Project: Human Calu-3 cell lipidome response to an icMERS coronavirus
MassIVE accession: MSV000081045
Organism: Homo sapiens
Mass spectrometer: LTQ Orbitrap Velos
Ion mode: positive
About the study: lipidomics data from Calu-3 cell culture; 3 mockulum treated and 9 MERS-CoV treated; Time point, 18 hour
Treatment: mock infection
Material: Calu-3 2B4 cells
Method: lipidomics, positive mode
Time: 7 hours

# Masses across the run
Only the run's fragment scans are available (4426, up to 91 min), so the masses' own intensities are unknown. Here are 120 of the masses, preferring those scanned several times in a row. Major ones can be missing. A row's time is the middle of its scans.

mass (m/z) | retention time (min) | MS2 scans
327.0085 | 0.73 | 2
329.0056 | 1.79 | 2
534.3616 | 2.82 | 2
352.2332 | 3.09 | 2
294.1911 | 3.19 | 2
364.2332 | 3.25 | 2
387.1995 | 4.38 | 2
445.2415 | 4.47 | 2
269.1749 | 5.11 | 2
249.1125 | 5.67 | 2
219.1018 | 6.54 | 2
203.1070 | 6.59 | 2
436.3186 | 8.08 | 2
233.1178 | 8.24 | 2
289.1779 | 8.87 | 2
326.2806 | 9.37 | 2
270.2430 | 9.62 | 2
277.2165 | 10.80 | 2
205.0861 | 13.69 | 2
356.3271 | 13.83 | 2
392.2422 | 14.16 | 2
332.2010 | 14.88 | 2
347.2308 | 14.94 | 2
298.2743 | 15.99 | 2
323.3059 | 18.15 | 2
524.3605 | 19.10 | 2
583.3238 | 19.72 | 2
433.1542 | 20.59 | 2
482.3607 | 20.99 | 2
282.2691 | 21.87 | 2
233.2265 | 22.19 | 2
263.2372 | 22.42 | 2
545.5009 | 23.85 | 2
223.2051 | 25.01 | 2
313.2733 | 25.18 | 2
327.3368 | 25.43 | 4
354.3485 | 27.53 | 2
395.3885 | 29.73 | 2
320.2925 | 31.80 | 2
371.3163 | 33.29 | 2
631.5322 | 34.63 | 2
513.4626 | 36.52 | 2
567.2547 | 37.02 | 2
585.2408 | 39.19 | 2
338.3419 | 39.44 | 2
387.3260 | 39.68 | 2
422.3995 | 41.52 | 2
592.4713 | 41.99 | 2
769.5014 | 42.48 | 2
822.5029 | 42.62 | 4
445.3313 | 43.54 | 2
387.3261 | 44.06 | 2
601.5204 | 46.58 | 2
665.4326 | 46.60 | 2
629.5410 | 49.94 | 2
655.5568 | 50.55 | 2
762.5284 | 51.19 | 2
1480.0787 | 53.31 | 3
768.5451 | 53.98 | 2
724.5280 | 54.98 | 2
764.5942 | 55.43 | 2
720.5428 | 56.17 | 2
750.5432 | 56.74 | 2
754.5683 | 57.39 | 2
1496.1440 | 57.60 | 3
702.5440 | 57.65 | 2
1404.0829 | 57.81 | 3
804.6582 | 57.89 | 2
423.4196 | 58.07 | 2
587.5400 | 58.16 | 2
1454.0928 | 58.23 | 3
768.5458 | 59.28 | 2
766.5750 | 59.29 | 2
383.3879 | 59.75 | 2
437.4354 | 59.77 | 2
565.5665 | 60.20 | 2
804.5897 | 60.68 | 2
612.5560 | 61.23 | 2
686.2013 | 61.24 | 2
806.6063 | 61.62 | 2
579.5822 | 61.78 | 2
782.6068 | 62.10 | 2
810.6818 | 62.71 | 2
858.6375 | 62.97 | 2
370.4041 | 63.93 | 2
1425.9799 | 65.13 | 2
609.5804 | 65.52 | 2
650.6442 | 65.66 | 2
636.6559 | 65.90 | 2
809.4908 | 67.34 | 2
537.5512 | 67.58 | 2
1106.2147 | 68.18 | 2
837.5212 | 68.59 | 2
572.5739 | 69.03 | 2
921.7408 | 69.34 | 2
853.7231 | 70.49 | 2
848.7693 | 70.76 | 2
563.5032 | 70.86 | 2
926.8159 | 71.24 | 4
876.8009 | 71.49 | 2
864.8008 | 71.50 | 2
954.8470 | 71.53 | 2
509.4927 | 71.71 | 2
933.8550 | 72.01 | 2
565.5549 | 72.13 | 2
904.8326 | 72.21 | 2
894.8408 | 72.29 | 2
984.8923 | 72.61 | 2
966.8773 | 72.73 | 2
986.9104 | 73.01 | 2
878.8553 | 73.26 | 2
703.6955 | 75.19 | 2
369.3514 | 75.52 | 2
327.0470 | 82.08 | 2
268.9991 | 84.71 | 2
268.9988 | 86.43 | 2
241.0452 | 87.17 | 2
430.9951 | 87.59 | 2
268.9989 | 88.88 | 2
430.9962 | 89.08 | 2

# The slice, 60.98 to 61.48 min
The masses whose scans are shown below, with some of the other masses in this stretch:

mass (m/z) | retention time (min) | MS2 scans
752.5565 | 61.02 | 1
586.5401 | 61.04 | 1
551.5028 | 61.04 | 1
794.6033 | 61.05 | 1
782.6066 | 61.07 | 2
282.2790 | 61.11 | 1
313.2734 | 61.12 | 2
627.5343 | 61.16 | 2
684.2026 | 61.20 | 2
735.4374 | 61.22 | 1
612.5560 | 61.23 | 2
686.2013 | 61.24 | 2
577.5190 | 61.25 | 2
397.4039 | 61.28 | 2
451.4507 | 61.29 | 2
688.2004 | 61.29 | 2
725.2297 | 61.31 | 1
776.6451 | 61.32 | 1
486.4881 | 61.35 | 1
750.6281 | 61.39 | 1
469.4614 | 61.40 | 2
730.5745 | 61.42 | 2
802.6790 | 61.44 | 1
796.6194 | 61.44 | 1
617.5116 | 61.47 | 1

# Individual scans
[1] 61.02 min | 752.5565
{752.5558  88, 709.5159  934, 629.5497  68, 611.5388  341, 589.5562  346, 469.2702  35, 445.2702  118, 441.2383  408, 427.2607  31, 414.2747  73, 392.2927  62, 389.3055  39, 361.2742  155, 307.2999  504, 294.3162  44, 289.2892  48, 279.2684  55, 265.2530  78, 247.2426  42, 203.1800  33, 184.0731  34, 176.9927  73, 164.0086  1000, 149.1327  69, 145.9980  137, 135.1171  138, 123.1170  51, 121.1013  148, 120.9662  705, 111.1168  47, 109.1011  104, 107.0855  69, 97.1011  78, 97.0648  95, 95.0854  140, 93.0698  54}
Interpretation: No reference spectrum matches. No confident formula. Losses from the precursor: C2H8NO4P to 611.5388. By mass alone: 149.1327 C11H17+, 135.1171 C10H15+, 123.1170 C9H15+, 121.1013 C9H13+, 109.1011 C8H13+, 107.0855 C8H11+, 97.1011 C7H13+, 97.0648 C6H9O+, 95.0854 C7H11+, 93.0698 C7H9+.

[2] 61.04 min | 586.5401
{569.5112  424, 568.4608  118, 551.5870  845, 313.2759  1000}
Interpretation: Ion formula probably C35H72NO5+.

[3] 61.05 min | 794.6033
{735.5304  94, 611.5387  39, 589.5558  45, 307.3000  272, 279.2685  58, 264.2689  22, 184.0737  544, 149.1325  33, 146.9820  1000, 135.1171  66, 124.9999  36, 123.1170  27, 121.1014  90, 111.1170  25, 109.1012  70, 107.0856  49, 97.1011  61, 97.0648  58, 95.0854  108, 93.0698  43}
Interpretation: Tentatively the lipid PC O-36:2 (C44H86NO7P, [M+Na]+).
Peak formulas, by exact mass:
93.0698 C7H9+
95.0854 C7H11+
97.0648 C6H9O+
97.1011 C7H13+
107.0856 C8H11+
109.1012 C8H13+
121.1014 C9H13+
135.1171 C10H15+
146.9820 C2H5NaO4P+
279.2685 C19H35O+
307.3000 C21H39O+
735.5304 C41H77NaO7P+ loss of C3H9N

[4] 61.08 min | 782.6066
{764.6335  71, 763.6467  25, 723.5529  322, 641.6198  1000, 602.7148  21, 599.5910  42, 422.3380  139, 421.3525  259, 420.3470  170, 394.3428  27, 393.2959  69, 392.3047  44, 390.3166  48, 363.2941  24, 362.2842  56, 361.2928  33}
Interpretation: Ion formula probably C45H85NO7P+.

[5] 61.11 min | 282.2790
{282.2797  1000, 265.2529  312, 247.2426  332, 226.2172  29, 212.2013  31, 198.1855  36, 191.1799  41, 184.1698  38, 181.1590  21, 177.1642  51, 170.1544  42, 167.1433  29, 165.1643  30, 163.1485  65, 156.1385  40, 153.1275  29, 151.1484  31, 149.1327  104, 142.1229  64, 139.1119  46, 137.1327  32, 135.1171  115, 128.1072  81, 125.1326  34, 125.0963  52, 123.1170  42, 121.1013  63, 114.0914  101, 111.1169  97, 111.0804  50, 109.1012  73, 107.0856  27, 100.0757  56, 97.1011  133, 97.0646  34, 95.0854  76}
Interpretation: Tentatively the lipid FA 18:1 amide (C18H35NO, [M+H]+).
Peak formulas, by exact mass:
95.0854 C7H11+
97.0646 C6H9O+
97.1011 C7H13+
100.0757 C5H10NO+
107.0856 C8H11+
109.1012 C8H13+
111.0804 C7H11O+
111.1169 C8H15+
114.0914 C6H12NO+
121.1013 C9H13+
123.1170 C9H15+
125.0963 C8H13O+
125.1326 C9H17+
128.1072 C7H14NO+
135.1171 C10H15+
137.1327 C10H17+
139.1119 C9H15O+
142.1229 C8H16NO+
149.1327 C11H17+
151.1484 C11H19+
153.1275 C10H17O+
156.1385 C9H18NO+
165.1643 C12H21+
167.1433 C11H19O+
170.1544 C10H20NO+
181.1590 C12H21O+
184.1698 C11H22NO+ loss of C7H14
198.1855 C12H24NO+ loss of C6H12
212.2013 C13H26NO+ loss of C5H10
226.2172 C14H28NO+ loss of C4H8
247.2426 C18H31+ loss of H2O + NH3
265.2529 C18H33O+ loss of NH3
282.2797 C18H36NO+ (precursor)

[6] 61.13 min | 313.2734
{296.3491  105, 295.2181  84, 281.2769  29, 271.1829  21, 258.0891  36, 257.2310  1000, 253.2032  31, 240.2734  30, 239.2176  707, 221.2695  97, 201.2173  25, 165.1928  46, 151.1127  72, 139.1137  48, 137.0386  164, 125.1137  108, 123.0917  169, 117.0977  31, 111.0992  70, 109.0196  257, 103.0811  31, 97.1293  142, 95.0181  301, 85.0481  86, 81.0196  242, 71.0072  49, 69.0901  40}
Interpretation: The ion is C19H37O3+. A better scan would help confirm this. Some main peaks are unassigned, so the spectrum may be mixed.

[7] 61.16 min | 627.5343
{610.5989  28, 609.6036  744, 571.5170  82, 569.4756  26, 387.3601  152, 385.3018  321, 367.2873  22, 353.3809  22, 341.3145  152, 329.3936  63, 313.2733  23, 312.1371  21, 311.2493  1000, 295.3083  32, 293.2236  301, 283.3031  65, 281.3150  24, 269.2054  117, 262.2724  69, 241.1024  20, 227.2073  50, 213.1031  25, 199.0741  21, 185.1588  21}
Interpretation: The ion is C41H71O4+. A better scan would help confirm this. Some main peaks are unassigned, so the spectrum may be mixed.

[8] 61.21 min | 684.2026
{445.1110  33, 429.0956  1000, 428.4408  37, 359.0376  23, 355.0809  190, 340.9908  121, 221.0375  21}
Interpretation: Likely siloxane background ion. A better scan would help confirm this.

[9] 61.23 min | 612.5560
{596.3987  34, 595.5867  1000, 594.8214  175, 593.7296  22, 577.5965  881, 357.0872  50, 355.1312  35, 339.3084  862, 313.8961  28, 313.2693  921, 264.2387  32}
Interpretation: Ion formula probably C37H74NO5+. Some main peaks are unassigned, so the spectrum may be mixed.

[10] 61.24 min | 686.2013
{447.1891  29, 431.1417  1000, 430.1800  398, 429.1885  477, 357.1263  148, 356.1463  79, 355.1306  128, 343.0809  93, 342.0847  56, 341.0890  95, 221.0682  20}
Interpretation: Likely siloxane background ion. A better scan would help confirm this.

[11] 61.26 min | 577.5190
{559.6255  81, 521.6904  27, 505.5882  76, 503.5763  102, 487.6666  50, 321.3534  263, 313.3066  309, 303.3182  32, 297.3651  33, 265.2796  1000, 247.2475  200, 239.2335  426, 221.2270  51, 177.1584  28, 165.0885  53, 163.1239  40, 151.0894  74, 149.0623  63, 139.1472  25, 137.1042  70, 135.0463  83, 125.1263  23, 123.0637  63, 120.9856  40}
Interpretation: Ion formula probably C37H69O4+.

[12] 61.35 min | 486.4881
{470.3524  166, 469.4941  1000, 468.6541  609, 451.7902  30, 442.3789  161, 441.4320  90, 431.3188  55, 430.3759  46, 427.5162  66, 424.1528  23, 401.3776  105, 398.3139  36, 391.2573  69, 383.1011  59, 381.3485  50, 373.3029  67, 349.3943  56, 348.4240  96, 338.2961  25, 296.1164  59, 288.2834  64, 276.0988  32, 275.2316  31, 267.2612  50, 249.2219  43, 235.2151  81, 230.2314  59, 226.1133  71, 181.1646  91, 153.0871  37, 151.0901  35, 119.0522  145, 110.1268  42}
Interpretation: Ion formula probably C30H64NO3+.

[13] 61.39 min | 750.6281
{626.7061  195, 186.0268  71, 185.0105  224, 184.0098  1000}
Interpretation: Ion formula probably C42H87NO7P+. What was isolated is the M+2 isotope of that ion.

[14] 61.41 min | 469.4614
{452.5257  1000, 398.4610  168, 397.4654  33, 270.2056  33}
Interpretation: Ion formula probably C30H61O3+. A better scan would help confirm this. Some main peaks are unassigned, so the spectrum may be mixed.

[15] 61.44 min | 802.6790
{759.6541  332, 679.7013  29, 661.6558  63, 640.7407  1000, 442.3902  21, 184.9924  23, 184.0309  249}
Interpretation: The ion is C46H92NO9+. A better scan would help confirm this. Some main peaks are unassigned, so the spectrum may be mixed.

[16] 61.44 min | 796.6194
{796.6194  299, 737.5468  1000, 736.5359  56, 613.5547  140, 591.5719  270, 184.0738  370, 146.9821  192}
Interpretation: Ion formula probably C44H88NNaO7P+. Class: Glycerophospholipids.
Peak formulas, by exact mass:
146.9821 C2H5NaO4P+
591.5719 C39H75O3+
737.5468 C41H79NaO7P+ loss of C3H9N
796.6194 C44H88NNaO7P+ (precursor)

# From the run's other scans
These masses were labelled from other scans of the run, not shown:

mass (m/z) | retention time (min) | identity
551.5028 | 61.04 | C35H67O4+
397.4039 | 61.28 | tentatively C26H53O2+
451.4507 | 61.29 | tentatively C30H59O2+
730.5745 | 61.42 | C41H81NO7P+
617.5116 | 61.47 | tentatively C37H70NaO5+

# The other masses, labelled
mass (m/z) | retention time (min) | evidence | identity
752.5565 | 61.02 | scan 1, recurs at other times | unknown (perhaps background, or a peak's tail)
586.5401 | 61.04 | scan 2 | tentatively C35H72NO5+
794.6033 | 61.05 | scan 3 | tentatively PC O-36:2, C44H86NO7P [M+Na]+
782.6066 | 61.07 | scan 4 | tentatively C45H85NO7P+
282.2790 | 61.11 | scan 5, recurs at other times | tentatively FA 18:1 amide, C18H35NO [M+H]+, usually a lab contaminant (perhaps background, or a peak's tail)
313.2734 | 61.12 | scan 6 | probably C19H37O3+ (the spectrum may be mixed)
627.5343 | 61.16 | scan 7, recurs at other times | probably C41H71O4+ (the spectrum may be mixed) (perhaps background, or a peak's tail)
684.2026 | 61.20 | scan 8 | probably a siloxane background ion
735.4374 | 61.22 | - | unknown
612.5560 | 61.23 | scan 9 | tentatively C37H74NO5+ (the spectrum may be mixed)
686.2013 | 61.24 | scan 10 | probably a siloxane background ion
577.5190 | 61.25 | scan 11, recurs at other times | tentatively C37H69O4+ (perhaps background, or a peak's tail)
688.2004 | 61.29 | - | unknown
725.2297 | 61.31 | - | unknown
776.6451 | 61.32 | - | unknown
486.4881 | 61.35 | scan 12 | tentatively C30H64NO3+
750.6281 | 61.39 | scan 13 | perhaps an isotope peak of C42H87NO7P+
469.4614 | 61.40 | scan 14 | tentatively C30H61O3+ (the spectrum may be mixed)
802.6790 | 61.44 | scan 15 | probably C46H92NO9+ (the spectrum may be mixed)
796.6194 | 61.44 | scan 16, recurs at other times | tentatively C44H88NNaO7P+ (perhaps background, or a peak's tail)